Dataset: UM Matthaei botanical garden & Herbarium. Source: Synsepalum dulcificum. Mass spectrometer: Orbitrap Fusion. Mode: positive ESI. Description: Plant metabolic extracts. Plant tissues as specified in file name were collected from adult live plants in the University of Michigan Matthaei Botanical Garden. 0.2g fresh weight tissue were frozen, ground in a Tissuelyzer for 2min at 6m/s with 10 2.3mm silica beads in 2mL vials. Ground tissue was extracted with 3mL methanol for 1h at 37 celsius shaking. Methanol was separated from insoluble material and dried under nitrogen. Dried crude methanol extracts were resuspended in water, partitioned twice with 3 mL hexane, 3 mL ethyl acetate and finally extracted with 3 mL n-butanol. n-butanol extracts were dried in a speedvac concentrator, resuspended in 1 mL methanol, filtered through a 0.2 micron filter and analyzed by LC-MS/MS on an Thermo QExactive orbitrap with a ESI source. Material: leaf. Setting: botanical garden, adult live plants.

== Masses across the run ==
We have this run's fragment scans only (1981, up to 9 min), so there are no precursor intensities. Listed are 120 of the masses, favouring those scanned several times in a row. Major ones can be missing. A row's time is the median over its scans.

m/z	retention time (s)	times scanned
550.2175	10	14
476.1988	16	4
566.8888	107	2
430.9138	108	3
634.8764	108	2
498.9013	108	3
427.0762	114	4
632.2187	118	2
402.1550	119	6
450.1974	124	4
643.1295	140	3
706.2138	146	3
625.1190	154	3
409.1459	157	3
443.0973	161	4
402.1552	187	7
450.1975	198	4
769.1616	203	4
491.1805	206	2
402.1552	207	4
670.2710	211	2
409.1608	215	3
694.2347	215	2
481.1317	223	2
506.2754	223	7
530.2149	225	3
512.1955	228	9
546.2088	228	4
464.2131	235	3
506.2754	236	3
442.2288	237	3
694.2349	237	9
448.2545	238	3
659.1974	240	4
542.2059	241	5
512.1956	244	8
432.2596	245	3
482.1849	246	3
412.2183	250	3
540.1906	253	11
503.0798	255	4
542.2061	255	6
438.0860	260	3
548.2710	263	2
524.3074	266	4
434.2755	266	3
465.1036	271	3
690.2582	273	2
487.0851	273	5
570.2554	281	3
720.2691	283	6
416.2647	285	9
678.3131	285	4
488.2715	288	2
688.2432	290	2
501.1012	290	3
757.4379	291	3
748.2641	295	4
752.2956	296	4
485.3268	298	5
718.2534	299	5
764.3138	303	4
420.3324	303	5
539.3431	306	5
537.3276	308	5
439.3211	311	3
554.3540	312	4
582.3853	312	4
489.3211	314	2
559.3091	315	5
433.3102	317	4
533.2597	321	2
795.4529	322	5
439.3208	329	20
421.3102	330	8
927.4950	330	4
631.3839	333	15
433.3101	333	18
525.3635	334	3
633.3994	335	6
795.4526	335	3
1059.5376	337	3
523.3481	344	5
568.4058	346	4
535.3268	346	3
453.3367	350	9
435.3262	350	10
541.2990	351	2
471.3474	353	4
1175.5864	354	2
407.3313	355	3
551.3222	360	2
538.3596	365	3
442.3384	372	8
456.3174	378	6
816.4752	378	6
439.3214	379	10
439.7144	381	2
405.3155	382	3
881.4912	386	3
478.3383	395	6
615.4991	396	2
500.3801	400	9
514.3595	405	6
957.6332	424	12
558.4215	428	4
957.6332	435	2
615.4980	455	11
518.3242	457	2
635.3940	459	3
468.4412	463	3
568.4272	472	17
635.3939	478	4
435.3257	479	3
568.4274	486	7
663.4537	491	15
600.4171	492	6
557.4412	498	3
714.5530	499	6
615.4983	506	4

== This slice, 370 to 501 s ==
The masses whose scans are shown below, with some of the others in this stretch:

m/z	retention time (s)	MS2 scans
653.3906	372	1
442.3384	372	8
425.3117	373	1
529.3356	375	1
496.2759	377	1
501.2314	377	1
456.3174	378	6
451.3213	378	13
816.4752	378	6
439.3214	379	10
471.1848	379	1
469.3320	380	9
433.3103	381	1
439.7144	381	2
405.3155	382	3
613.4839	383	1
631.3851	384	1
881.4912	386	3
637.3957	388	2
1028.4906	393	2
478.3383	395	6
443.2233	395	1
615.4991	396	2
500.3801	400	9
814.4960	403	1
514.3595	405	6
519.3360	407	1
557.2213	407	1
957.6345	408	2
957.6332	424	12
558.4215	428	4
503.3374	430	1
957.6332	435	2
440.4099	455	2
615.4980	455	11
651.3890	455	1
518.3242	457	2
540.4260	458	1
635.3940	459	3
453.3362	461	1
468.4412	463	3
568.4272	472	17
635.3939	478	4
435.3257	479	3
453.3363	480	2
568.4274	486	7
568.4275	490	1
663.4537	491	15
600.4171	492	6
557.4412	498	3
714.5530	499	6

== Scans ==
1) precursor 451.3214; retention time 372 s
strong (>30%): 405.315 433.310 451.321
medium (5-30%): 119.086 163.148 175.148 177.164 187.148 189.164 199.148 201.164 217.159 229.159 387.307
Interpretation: C30H42O3, [M+H]+: Dysolenticin B or an isomer (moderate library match). CC1(C)C(=O)CCC2(C)C3CCC4(C)C(C5=CC(C=C(C)C)OC5=O)CCC4(C)C3=CCC12.
Annotated peaks: 451.321 precursor | 433.310 C30H41O2+ (loss of H2O) | 405.315 C29H41O+ (loss of CH2O2) | 229.159 C16H21O+ | 217.159 C15H21O+ | 201.164 C15H21+ | 199.148 C15H19+ | 189.164 C14H21+ | 187.148 C14H19+ | 177.164 C13H21+ | 175.148 C13H19+ | 163.148 C12H19+ | 119.086 C9H11+

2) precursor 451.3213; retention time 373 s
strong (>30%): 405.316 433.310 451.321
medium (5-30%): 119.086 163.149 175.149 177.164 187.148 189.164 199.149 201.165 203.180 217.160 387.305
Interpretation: Level 3: C30H42O3 | [M+H]+ | Dysolenticin B or isomer | CC(C)=CC1C=C(C2CCC3(C)C4=CCC5C(C)(C)C(=O)CCC5(C)C4CCC23C)C(=O)O1.
Annotated peaks: 451.321 precursor | 433.310 C30H41O2+ (loss of H2O) | 405.316 C29H41O+ (loss of CH2O2) | 387.305 C29H39+ (loss of CH2O2 + H2O) | 217.160 C15H21O+ | 203.180 C15H23+ | 201.165 C15H21+ | 199.149 C15H19+ | 189.164 C14H21+ | 187.148 C14H19+ | 177.164 C13H21+ | 175.149 C13H19+ | 163.149 C12H19+ | 119.086 C9H11+

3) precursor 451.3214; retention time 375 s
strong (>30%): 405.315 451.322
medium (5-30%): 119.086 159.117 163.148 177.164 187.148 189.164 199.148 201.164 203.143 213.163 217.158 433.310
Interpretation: Level 3: C30H42O3 | [M+H]+ | Dysolenticin B or isomer | CC(C)=CC1C=C(C2CCC3(C)C4=CCC5C(C)(C)C(=O)CCC5(C)C4CCC23C)C(=O)O1.
Annotated peaks: 451.322 precursor | 433.310 C30H41O2+ (loss of H2O) | 405.315 C29H41O+ (loss of CH2O2) | 217.158 C15H21O+ | 213.163 C16H21+ | 201.164 C15H21+ | 199.148 C15H19+ | 189.164 C14H21+ | 187.148 C14H19+ | 177.164 C13H21+ | 163.148 C12H19+ | 159.117 C12H15+ | 119.086 C9H11+

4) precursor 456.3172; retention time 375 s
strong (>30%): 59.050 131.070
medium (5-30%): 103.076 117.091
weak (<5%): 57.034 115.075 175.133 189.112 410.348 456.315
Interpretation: Ion C21H46NO9+, likely [M+NH4]+ of C21H42O9; structure open. Estimated probability 0.99. Class: Organooxygen compounds.
Chance of each structure for C21H42O9 [M+NH4]+: CC(O)COC(C)COC(C)COC(C)COC(C)COC(C)COC(C)C(=O)O (in silico): 0.15 | CC(O)COC(C)COC(C)COC(C)COC(C)COC(C)COCCC(=O)O: 0.05 | something else: 0.80
Annotated peaks: 456.315 precursor | 131.070 C6H11O3+ | 117.091 C6H13O2+ | 103.076 C5H11O2+ | 59.050 C3H7O+

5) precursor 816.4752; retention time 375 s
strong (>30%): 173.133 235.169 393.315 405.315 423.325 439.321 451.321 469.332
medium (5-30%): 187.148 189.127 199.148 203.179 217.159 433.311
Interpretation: Ion C41H70NO15+, likely [M+NH4]+ of C41H66O15; structure open. Estimated probability 0.99. Class: Prenol lipids.
Annotated peaks: 469.332 C30H45O4+ | 439.321 C29H43O3+ | 433.311 C30H41O2+ | 423.325 C29H43O2+ | 405.315 C29H41O+ | 393.315 C28H41O+ | 235.169 C15H23O2+ | 217.159 C15H21O+ | 203.179 C15H23+ | 199.148 C15H19+ | 189.127 C13H17O+ | 187.148 C14H19+ | 173.133 C13H17+

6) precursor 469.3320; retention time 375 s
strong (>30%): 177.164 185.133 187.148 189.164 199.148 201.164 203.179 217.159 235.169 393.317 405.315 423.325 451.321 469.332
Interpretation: Composition C30H45O4+; not identified further. Estimated probability 1.00.
Annotated peaks: 469.332 precursor | 451.321 C30H43O3+ (loss of H2O) | 423.325 C29H43O2+ (loss of CH2O2) | 405.315 C29H41O+ (loss of CH2O2 + H2O) | 393.317 C28H41O+ (loss of C2H4O3) | 235.169 C15H23O2+ | 217.159 C15H21O+ | 203.179 C15H23+ | 201.164 C15H21+ | 199.148 C15H19+ | 189.164 C14H21+ | 187.148 C14H19+ | 185.133 C14H17+ | 177.164 C13H21+

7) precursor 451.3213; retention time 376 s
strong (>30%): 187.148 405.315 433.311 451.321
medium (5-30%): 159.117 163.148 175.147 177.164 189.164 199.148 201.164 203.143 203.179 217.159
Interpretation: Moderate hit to Dysolenticin B, C1C=C2C(CCC3(C)C(C4=CC(C=C(C)C)OC4=O)CCC23C)C2(C)CCC(=O)C(C)(C)C12; C30H42O3 as [M+H]+. The formula is firmer than the structure.
Annotated peaks: 451.321 precursor | 433.311 C30H41O2+ (loss of H2O) | 405.315 C29H41O+ (loss of CH2O2) | 217.159 C15H21O+ | 203.179 C15H23+ | 201.164 C15H21+ | 199.148 C15H19+ | 189.164 C14H21+ | 187.148 C14H19+ | 177.164 C13H21+ | 163.148 C12H19+ | 159.117 C12H15+

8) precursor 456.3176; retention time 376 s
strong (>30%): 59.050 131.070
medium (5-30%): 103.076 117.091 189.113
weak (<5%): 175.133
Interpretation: Ion C21H46NO9+, likely [M+NH4]+ of C21H42O9; structure open. Estimated probability 0.99. Class: Organooxygen compounds.
Chance of each structure for C21H42O9 [M+NH4]+: CC(O)COC(C)COC(C)COC(C)COC(C)COC(C)COC(C)C(=O)O (in silico): 0.15 | CC(O)COC(C)COC(C)COC(C)COC(C)COC(C)COCCC(=O)O: 0.05 | something else: 0.80
Annotated peaks: 189.113 C9H17O4+ | 131.070 C6H11O3+ | 117.091 C6H13O2+ | 103.076 C5H11O2+ | 59.050 C3H7O+

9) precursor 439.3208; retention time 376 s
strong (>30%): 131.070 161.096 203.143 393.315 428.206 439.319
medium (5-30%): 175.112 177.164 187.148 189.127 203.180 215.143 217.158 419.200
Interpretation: Composition C29H43O3+; not identified further. Estimated probability 1.00.
Annotated peaks: 439.319 precursor | 393.315 C28H41O+ (loss of CH2O2) | 215.143 C15H19O+ | 203.180 C15H23+ | 203.143 C14H19O+ | 189.127 C13H17O+ | 187.148 C14H19+ | 177.164 C13H21+ | 175.112 C12H15O+ | 161.096 C11H13O+ | 131.070 C6H11O3+

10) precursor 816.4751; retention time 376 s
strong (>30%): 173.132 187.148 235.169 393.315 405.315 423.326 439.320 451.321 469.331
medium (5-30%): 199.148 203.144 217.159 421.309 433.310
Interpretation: Ion C41H70NO15+, likely [M+NH4]+ of C41H66O15; structure open. Estimated probability 1.00. Class: Prenol lipids.
Annotated peaks: 469.331 C30H45O4+ | 439.320 C29H43O3+ | 433.310 C30H41O2+ | 423.326 C29H43O2+ | 405.315 C29H41O+ | 393.315 C28H41O+ | 235.169 C15H23O2+ | 217.159 C15H21O+ | 203.144 C14H19O+ | 199.148 C15H19+ | 187.148 C14H19+ | 173.132 C13H17+

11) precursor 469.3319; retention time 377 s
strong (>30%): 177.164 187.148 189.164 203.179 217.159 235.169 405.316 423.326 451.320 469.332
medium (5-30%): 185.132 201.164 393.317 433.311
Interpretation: Composition C30H45O4+; not identified further. Estimated probability 1.00.
Annotated peaks: 469.332 precursor | 451.320 C30H43O3+ (loss of H2O) | 433.311 C30H41O2+ (loss of 2 H2O) | 423.326 C29H43O2+ (loss of CH2O2) | 405.316 C29H41O+ (loss of CH2O2 + H2O) | 393.317 C28H41O+ (loss of C2H4O3) | 235.169 C15H23O2+ | 217.159 C15H21O+ | 203.179 C15H23+ | 201.164 C15H21+ | 189.164 C14H21+ | 187.148 C14H19+ | 185.132 C14H17+ | 177.164 C13H21+

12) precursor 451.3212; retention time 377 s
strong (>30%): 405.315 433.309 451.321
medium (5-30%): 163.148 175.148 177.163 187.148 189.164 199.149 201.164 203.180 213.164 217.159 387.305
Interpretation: Composition C30H43O3+; not identified further. Estimated probability 1.00. Class: Prenol lipids.
Annotated peaks: 451.321 precursor | 405.315 C29H41O+ (loss of CH2O2) | 387.305 C29H39+ (loss of CH2O2 + H2O) | 217.159 C15H21O+ | 213.164 C16H21+ | 203.180 C15H23+ | 201.164 C15H21+ | 199.149 C15H19+ | 189.164 C14H21+ | 187.148 C14H19+ | 177.163 C13H21+ | 175.148 C13H19+ | 163.148 C12H19+

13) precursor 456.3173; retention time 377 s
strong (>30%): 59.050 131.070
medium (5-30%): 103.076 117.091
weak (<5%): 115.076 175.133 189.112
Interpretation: Ion C21H46NO9+, likely [M+NH4]+ of C21H42O9; structure open. Estimated probability 0.99. Class: Organooxygen compounds.
Chance of each structure for C21H42O9 [M+NH4]+: CC(O)COC(C)COC(C)COC(C)COC(C)COC(C)COC(C)C(=O)O (in silico): 0.15 | CC(O)COC(C)COC(C)COC(C)COC(C)COC(C)COCCC(=O)O: 0.05 | something else: 0.80
Annotated peaks: 189.112 C9H17O4+ | 131.070 C6H11O3+ | 117.091 C6H13O2+ | 103.076 C5H11O2+ | 59.050 C3H7O+

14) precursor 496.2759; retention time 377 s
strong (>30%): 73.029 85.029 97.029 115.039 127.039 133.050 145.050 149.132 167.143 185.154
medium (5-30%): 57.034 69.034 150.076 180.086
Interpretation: Ion C22H42NO11+, likely [M+NH4]+ of C22H38O11; structure open. Estimated probability 0.99. Class: Fatty Acyls.
Annotated peaks: 185.154 C11H21O2+ | 180.086 C6H14NO5+ | 167.143 C11H19O+ | 150.076 C5H12NO4+ | 149.132 C11H17+ | 145.050 C6H9O4+ | 133.050 C5H9O4+ | 127.039 C6H7O3+ | 115.039 C5H7O3+ | 97.029 C5H5O2+ | 85.029 C4H5O2+ | 73.029 C3H5O2+ | 69.034 C4H5O+ | 57.034 C3H5O+

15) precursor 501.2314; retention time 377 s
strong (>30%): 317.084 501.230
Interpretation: Appears at about the same time as scan 14, and the two masses fit one molecule, C22H38O11, as [M+NH4]+ there and [M+Na]+ here. The ion is then C22H38NaO11+.
Annotated peaks: 501.230 precursor | 317.084 C11H18NaO9+ (loss of C11H20O2)

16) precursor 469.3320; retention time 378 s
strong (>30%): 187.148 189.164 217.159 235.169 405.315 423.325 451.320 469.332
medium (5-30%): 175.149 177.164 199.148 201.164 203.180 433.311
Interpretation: Composition C30H45O4+; not identified further. Estimated probability 1.00. Class: Prenol lipids.
Annotated peaks: 469.332 precursor | 451.320 C30H43O3+ (loss of H2O) | 433.311 C30H41O2+ (loss of 2 H2O) | 423.325 C29H43O2+ (loss of CH2O2) | 405.315 C29H41O+ (loss of CH2O2 + H2O) | 235.169 C15H23O2+ | 217.159 C15H21O+ | 203.180 C15H23+ | 201.164 C15H21+ | 199.148 C15H19+ | 189.164 C14H21+ | 187.148 C14H19+ | 177.164 C13H21+ | 175.149 C13H19+

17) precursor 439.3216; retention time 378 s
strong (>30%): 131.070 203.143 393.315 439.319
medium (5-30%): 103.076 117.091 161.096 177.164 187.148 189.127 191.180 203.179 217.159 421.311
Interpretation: Composition C29H43O3+; not identified further. Estimated probability 1.00.
Annotated peaks: 439.319 precursor | 421.311 C29H41O2+ (loss of H2O) | 393.315 C28H41O+ (loss of CH2O2) | 217.159 C15H21O+ | 203.179 C15H23+ | 203.143 C14H19O+ | 191.180 C14H23+ | 189.127 C13H17O+ | 187.148 C14H19+ | 177.164 C13H21+ | 161.096 C11H13O+ | 131.070 C6H11O3+ | 117.091 C6H13O2+ | 103.076 C5H11O2+

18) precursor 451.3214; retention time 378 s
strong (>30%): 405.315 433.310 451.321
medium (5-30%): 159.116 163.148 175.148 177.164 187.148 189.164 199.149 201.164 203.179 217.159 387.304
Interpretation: Composition C30H43O3+; not identified further. Estimated probability 1.00. Class: Prenol lipids.
Annotated peaks: 451.321 precursor | 433.310 C30H41O2+ (loss of H2O) | 405.315 C29H41O+ (loss of CH2O2) | 387.304 C29H39+ (loss of CH2O2 + H2O) | 217.159 C15H21O+ | 203.179 C15H23+ | 201.164 C15H21+ | 199.149 C15H19+ | 189.164 C14H21+ | 187.148 C14H19+ | 177.164 C13H21+ | 175.148 C13H19+ | 163.148 C12H19+ | 159.116 C12H15+

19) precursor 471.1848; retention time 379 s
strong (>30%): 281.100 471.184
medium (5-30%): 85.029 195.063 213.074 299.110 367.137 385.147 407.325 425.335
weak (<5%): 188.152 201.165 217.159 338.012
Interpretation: Likely CC(O)CC(=O)OC(C)CC(=O)OC(C)CC(=O)OC(C)CC(=O)OC(C)CC(=O)O (C20H32O11, [M+Na]+). Estimated probability 0.75. Class: Carboxylic acids and derivatives.
Chance of each structure for C20H32O11 [M+Na]+: CC(O)CC(=O)OC(C)CC(=O)OC(C)CC(=O)OC(C)CC(=O)OC(C)CC(=O)O: 0.75 | something else: 0.25
Annotated peaks: 471.184 precursor | 385.147 C16H26NaO9+ (loss of C4H6O2) | 367.137 C16H24NaO8+ (loss of C4H8O3) | 299.110 C12H20NaO7+ (loss of C8H12O4) | 281.100 C12H18NaO6+ (loss of C8H14O5) | 217.159 C15H21O+ | 213.074 C8H14NaO5+ | 195.063 C8H12NaO4+ | 85.029 C4H5O2+

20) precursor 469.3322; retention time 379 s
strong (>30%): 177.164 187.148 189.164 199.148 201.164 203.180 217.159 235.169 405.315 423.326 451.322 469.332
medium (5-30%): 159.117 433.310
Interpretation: Composition C30H45O4+; not identified further. Estimated probability 1.00. Class: Prenol lipids.
Annotated peaks: 469.332 precursor | 451.322 C30H43O3+ (loss of H2O) | 433.310 C30H41O2+ (loss of 2 H2O) | 423.326 C29H43O2+ (loss of CH2O2) | 405.315 C29H41O+ (loss of CH2O2 + H2O) | 235.169 C15H23O2+ | 217.159 C15H21O+ | 203.180 C15H23+ | 201.164 C15H21+ | 199.148 C15H19+ | 189.164 C14H21+ | 187.148 C14H19+ | 177.164 C13H21+ | 159.117 C12H15+

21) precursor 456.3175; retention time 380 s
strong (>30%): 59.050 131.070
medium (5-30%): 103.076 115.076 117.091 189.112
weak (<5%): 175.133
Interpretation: Ion C21H46NO9+, likely [M+NH4]+ of C21H42O9; structure open. Estimated probability 0.99. Class: Organooxygen compounds.
Chance of each structure for C21H42O9 [M+NH4]+: CC(O)COC(C)COC(C)COC(C)COC(C)COC(C)COC(C)C(=O)O (in silico): 0.15 | CC(O)COC(C)COC(C)COC(C)COC(C)COC(C)COCCC(=O)O: 0.05 | something else: 0.80
Annotated peaks: 189.112 C9H17O4+ | 131.070 C6H11O3+ | 117.091 C6H13O2+ | 115.076 C6H11O2+ | 103.076 C5H11O2+ | 59.050 C3H7O+

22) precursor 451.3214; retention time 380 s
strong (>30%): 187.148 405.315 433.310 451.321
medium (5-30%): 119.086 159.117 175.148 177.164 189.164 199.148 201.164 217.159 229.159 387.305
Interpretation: Tentative: Dysolenticin B (C30H42O3, [M+H]+), CC(C)=CC1C=C(C2CCC3(C)C4=CCC5C(C)(C)C(=O)CCC5(C)C4CCC23C)C(=O)O1, or a close isomer. Class: Prenol lipids.
Annotated peaks: 451.321 precursor | 433.310 C30H41O2+ (loss of H2O) | 405.315 C29H41O+ (loss of CH2O2) | 387.305 C29H39+ (loss of CH2O2 + H2O) | 229.159 C16H21O+ | 217.159 C15H21O+ | 201.164 C15H21+ | 199.148 C15H19+ | 189.164 C14H21+ | 187.148 C14H19+ | 177.164 C13H21+ | 175.148 C13H19+ | 159.117 C12H15+ | 119.086 C9H11+

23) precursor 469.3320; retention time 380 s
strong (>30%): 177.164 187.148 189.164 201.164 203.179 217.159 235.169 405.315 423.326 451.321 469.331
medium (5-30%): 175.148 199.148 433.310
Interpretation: Composition C30H45O4+; not identified further. Estimated probability 1.00. Class: Prenol lipids.
Annotated peaks: 469.331 precursor | 451.321 C30H43O3+ (loss of H2O) | 433.310 C30H41O2+ (loss of 2 H2O) | 423.326 C29H43O2+ (loss of CH2O2) | 405.315 C29H41O+ (loss of CH2O2 + H2O) | 235.169 C15H23O2+ | 217.159 C15H21O+ | 203.179 C15H23+ | 201.164 C15H21+ | 199.148 C15H19+ | 189.164 C14H21+ | 187.148 C14H19+ | 177.164 C13H21+ | 175.148 C13H19+

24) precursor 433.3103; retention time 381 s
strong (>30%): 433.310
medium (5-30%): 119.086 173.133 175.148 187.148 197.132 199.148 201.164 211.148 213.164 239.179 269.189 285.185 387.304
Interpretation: Composition C30H41O2+; not identified further. Estimated probability 0.99.
Annotated peaks: 433.310 precursor | 387.304 C29H39+ (loss of CH2O2) | 285.185 C19H25O2+ (loss of C11H16) | 269.189 C19H25O+ (loss of C11H16O) | 239.179 C18H23+ (loss of C12H18O2) | 213.164 C16H21+ | 211.148 C16H19+ | 201.164 C15H21+ | 199.148 C15H19+ | 197.132 C15H17+ | 187.148 C14H19+ | 175.148 C13H19+ | 173.133 C13H17+ | 119.086 C9H11+

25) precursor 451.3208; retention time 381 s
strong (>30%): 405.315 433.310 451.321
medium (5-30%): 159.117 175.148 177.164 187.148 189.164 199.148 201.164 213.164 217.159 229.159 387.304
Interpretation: C30H42O3, [M+H]+: Dysolenticin B or an isomer (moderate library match). CC(C)=CC1C=C(C2CCC3(C)C4=CCC5C(C)(C)C(=O)CCC5(C)C4CCC23C)C(=O)O1.
Annotated peaks: 451.321 precursor | 433.310 C30H41O2+ (loss of H2O) | 405.315 C29H41O+ (loss of CH2O2) | 387.304 C29H39+ (loss of CH2O2 + H2O) | 229.159 C16H21O+ | 217.159 C15H21O+ | 213.164 C16H21+ | 201.164 C15H21+ | 199.148 C15H19+ | 189.164 C14H21+ | 187.148 C14H19+ | 177.164 C13H21+ | 175.148 C13H19+ | 159.117 C12H15+

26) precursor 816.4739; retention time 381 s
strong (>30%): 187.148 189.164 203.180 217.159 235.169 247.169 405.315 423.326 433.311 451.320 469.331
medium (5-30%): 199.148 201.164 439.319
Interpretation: Ion C41H70NO15+, likely [M+NH4]+ of C41H66O15; structure open. Estimated probability 1.00. Class: Prenol lipids.
Annotated peaks: 469.331 C30H45O4+ | 433.311 C30H41O2+ | 423.326 C29H43O2+ | 405.315 C29H41O+ | 247.169 C16H23O2+ | 235.169 C15H23O2+ | 217.159 C15H21O+ | 203.180 C15H23+ | 201.164 C15H21+ | 199.148 C15H19+ | 189.164 C14H21+ | 187.148 C14H19+

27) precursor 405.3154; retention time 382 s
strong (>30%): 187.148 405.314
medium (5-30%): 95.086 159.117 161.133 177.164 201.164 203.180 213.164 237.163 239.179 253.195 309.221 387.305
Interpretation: Composition C29H41O+; not identified further. Estimated probability 0.92.
Annotated peaks: 405.314 precursor | 387.305 C29H39+ (loss of H2O) | 309.221 C22H29O+ (loss of C7H12) | 253.195 C19H25+ (loss of C10H16O) | 239.179 C18H23+ (loss of C11H18O) | 237.163 C18H21+ (loss of C11H20O) | 213.164 C16H21+ (loss of C13H20O) | 203.180 C15H23+ | 201.164 C15H21+ | 187.148 C14H19+ | 177.164 C13H21+ | 161.133 C12H17+ | 159.117 C12H15+ | 95.086 C7H11+

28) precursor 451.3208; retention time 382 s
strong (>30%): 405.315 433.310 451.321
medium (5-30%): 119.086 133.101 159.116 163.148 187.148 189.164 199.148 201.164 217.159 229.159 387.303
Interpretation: Tentative: Dysolenticin B (C30H42O3, [M+H]+), CC(C)=CC1C=C(C2CCC3(C)C4=CCC5C(C)(C)C(=O)CCC5(C)C4CCC23C)C(=O)O1, or a close isomer.
Annotated peaks: 451.321 precursor | 433.310 C30H41O2+ (loss of H2O) | 405.315 C29H41O+ (loss of CH2O2) | 229.159 C16H21O+ | 217.159 C15H21O+ | 201.164 C15H21+ | 199.148 C15H19+ | 189.164 C14H21+ | 187.148 C14H19+ | 163.148 C12H19+ | 159.116 C12H15+ | 133.101 C10H13+ | 119.086 C9H11+

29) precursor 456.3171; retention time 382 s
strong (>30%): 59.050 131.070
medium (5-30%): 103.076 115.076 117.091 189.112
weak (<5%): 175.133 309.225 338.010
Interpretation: Ion C21H46NO9+, likely [M+NH4]+ of C21H42O9; structure open. Estimated probability 0.99. Class: Organooxygen compounds.
Chance of each structure for C21H42O9 [M+NH4]+: CC(O)COC(C)COC(C)COC(C)COC(C)COC(C)COC(C)C(=O)O (in silico): 0.15 | CC(O)COC(C)COC(C)COC(C)COC(C)COC(C)COCCC(=O)O: 0.05 | something else: 0.80
Annotated peaks: 189.112 C9H17O4+ | 175.133 C9H19O3+ | 131.070 C6H11O3+ | 117.091 C6H13O2+ | 115.076 C6H11O2+ | 103.076 C5H11O2+ | 59.050 C3H7O+

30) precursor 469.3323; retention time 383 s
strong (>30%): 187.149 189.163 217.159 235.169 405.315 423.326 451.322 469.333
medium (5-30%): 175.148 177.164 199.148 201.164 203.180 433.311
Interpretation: Composition C30H45O4+; not identified further. Estimated probability 1.00. Class: Prenol lipids.
Annotated peaks: 469.333 precursor | 451.322 C30H43O3+ (loss of H2O) | 433.311 C30H41O2+ (loss of 2 H2O) | 423.326 C29H43O2+ (loss of CH2O2) | 405.315 C29H41O+ (loss of CH2O2 + H2O) | 235.169 C15H23O2+ | 217.159 C15H21O+ | 203.180 C15H23+ | 201.164 C15H21+ | 199.148 C15H19+ | 189.163 C14H21+ | 187.149 C14H19+ | 177.164 C13H21+ | 175.148 C13H19+

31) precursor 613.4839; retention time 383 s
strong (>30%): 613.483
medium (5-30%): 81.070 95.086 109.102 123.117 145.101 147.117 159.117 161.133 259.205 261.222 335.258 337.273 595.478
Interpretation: Ion C39H65O5+, likely [M+H]+ of C39H64O5; structure open. Estimated probability 0.92. Class: Glycerolipids.
Annotated peaks: 613.483 precursor | 337.273 C21H37O3+ | 335.258 C21H35O3+ | 261.222 C18H29O+ | 259.205 C18H27O+ | 161.133 C12H17+ | 159.117 C12H15+ | 147.117 C11H15+ | 145.101 C11H13+ | 123.117 C9H15+ | 109.102 C8H13+ | 95.086 C7H11+ | 81.070 C6H9+

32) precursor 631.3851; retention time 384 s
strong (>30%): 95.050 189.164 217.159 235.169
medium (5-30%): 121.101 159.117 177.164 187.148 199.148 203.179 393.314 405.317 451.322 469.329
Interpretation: Tentative composition C36H55O9+. Estimated probability 0.78.
Annotated peaks: 451.322 C30H43O3+ (loss of C6H12O6) | 405.317 C29H41O+ | 235.169 C15H23O2+ | 217.159 C15H21O+ | 203.179 C15H23+ | 199.148 C15H19+ | 189.164 C14H21+ | 187.148 C14H19+ | 177.164 C13H21+ | 159.117 C12H15+ | 121.101 C9H13+ | 95.050 C6H7O+

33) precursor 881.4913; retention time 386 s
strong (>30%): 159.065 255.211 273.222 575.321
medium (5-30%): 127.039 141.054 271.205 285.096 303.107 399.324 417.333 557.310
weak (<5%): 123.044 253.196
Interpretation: Tentative composition C46H73O16+. This scan alone may not settle the call. Estimated probability 0.83.
Annotated peaks: 575.321 C32H47O9+ | 557.310 C32H45O8+ | 303.107 C13H19O8+ | 285.096 C13H17O7+ | 273.222 C19H29O+ | 271.205 C19H27O+ | 255.211 C19H27+ | 253.196 C19H25+ | 159.065 C7H11O4+ | 141.054 C7H9O3+ | 127.039 C6H7O3+ | 123.044 C7H7O2+

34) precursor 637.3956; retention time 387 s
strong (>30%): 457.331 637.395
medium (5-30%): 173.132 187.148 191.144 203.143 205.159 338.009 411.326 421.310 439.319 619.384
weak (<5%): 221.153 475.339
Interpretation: Composition C35H57O10+; not identified further. Estimated probability 0.96.
Annotated peaks: 637.395 precursor | 619.384 C35H55O9+ (loss of H2O) | 457.331 C29H45O4+ (loss of C6H12O6) | 411.326 C28H43O2+ | 221.153 C14H21O2+ | 205.159 C14H21O+ | 203.143 C14H19O+ | 191.144 C13H19O+ | 187.148 C14H19+ | 173.132 C13H17+

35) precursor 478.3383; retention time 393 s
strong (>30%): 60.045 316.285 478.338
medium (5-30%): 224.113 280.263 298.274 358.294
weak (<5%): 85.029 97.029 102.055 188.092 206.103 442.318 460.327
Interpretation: Tentatively the lipid HexCer 18:0;O2 (C24H47NO8, [M+H]+). Estimated probability 0.62.
Annotated peaks: 478.338 precursor | 316.285 C18H38NO3+ (loss of C6H10O5) | 298.274 C18H36NO2+ (loss of C6H12O6) | 280.263 C18H34NO+ (loss of C6H14O7) | 224.113 C8H18NO6+ | 85.029 C4H5O2+ | 60.045 C2H6NO+

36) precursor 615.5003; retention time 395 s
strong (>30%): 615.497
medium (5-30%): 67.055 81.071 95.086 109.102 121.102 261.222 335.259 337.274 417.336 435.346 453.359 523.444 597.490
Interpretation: Tentative composition C39H67O5+.
Annotated peaks: 615.497 precursor | 597.490 C39H65O4+ (loss of H2O) | 453.359 C27H49O5+ (loss of C12H18) | 435.346 C27H47O4+ (loss of C12H20O) | 417.336 C27H45O3+ (loss of C12H22O2) | 337.274 C21H37O3+ | 335.259 C21H35O3+ | 261.222 C18H29O+ | 121.102 C9H13+ | 109.102 C8H13+ | 95.086 C7H11+ | 81.071 C6H9+ | 67.055 C5H7+

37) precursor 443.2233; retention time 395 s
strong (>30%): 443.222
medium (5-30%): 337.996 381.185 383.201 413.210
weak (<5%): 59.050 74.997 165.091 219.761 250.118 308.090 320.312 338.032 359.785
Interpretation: Tentative composition C16H32N6NaO7+.

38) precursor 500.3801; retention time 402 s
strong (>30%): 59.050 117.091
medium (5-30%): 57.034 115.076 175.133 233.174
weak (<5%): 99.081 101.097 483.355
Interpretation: Likely PPG (8), CC(O)COC(C)COC(C)COC(C)COC(C)COC(C)COC(C)COC(C)CO (C24H50O9, [M+NH4]+). Estimated probability 0.72. Class: Organooxygen compounds.
Chance of each structure for C24H50O9 [M+NH4]+: PPG (8), CC(O)COC(C)COC(C)COC(C)COC(C)COC(C)COC(C)COC(C)CO: 0.72 | CC(O)COC(C)COC(C)COC(C)COCC(C)OCC(C)OCC(C)OCC(C)O: 0.06 | something else: 0.22
Annotated peaks: 233.174 C12H25O4+ | 175.133 C9H19O3+ | 117.091 C6H13O2+ | 115.076 C6H11O2+ | 59.050 C3H7O+ | 57.034 C3H5O+

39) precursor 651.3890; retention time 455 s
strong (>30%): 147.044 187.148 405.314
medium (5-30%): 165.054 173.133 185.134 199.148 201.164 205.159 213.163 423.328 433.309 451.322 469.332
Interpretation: Tentative composition C39H55O8+. This scan alone may not settle the call. Estimated probability 0.53.
Annotated peaks: 469.332 C30H45O4+ (loss of C9H10O4) | 451.322 C30H43O3+ | 433.309 C30H41O2+ | 405.314 C29H41O+ | 213.163 C16H21+ | 205.159 C14H21O+ | 201.164 C15H21+ | 199.148 C15H19+ | 187.148 C14H19+ | 185.134 C14H17+ | 173.133 C13H17+ | 165.054 C9H9O3+ | 147.044 C9H7O2+

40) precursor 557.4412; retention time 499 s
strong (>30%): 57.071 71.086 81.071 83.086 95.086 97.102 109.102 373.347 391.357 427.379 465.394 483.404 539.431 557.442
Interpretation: Tentative composition C32H61O7+. Estimated probability 0.56.
Annotated peaks: 557.442 precursor | 539.431 C32H59O6+ (loss of H2O) | 483.404 C29H55O5+ (loss of C3H6O2) | 465.394 C29H53O4+ (loss of C3H8O3) | 427.379 C26H51O4+ (loss of C6H10O3) | 391.357 C26H47O2+ (loss of C6H14O5) | 109.102 C8H13+ | 97.102 C7H13+ | 95.086 C7H11+ | 83.086 C6H11+ | 81.071 C6H9+ | 71.086 C5H11+ | 57.071 C4H9+

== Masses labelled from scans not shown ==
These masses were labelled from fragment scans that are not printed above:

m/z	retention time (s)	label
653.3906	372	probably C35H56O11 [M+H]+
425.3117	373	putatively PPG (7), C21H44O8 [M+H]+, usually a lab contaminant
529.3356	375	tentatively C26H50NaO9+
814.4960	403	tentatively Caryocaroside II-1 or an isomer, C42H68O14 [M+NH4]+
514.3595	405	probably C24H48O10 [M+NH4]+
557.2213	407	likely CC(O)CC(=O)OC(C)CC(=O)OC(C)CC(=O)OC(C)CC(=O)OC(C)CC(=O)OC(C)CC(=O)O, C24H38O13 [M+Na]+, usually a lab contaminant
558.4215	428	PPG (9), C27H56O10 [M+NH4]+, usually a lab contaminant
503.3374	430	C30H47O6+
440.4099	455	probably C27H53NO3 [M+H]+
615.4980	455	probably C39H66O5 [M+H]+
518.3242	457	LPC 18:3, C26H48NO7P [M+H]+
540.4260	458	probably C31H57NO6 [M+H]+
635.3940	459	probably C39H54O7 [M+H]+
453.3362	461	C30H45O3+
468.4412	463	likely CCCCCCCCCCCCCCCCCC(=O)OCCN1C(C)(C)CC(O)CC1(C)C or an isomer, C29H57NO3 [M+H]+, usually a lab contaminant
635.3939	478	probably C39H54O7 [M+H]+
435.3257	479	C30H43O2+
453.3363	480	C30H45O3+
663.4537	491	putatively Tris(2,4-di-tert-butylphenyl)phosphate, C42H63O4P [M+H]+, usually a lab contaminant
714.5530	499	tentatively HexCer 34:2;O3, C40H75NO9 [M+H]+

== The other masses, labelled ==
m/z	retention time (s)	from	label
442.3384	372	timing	probably [M+NH4]+ of the molecule that gives 425.3117 (putatively PPG (7)), usually a lab contaminant
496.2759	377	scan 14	probably C22H38O11 [M+NH4]+
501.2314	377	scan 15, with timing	probably [M+Na]+ of the molecule that gives 496.2759 (C22H38O11)
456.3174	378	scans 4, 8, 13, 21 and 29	probably C21H42O9 [M+NH4]+
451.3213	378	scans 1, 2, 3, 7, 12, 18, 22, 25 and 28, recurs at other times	tentatively Dysolenticin B or an isomer, C30H42O3 [M+H]+ (perhaps background, or a peak's tail)
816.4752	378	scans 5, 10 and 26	probably C41H66O15 [M+NH4]+
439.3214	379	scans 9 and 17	C29H43O3+
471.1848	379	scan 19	likely CC(O)CC(=O)OC(C)CC(=O)OC(C)CC(=O)OC(C)CC(=O)OC(C)CC(=O)O, C20H32O11 [M+Na]+
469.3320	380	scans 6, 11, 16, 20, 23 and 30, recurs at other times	C30H45O4+ (perhaps background, or a peak's tail)
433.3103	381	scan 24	C30H41O2+
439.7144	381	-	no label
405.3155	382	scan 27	C29H41O+
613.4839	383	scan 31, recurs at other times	probably C39H64O5 [M+H]+ (perhaps background, or a peak's tail)
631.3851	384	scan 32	tentatively C36H55O9+
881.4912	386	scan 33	tentatively C46H73O16+
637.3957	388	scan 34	C35H57O10+
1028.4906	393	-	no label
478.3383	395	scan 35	tentatively HexCer 18:0;O2, C24H47NO8 [M+H]+
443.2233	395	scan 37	tentatively C16H32N6NaO7+
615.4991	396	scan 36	tentatively C39H67O5+
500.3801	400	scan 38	likely PPG (8), C24H50O9 [M+NH4]+, usually a lab contaminant
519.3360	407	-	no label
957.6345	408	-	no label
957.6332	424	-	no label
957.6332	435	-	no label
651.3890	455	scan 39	tentatively C39H55O8+
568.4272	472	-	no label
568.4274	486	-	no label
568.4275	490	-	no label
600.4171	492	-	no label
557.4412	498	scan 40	tentatively C32H61O7+

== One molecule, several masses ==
- At 373 s, 2 masses probably come from one molecule, putatively PPG (7) (C21H44O8), usually a lab contaminant: 425.3117 [M+H]+ and 442.3384 [M+NH4]+.
- At 377 s, 2 masses probably come from one molecule, C22H38O11: 496.2759 [M+NH4]+ and 501.2314 [M+Na]+.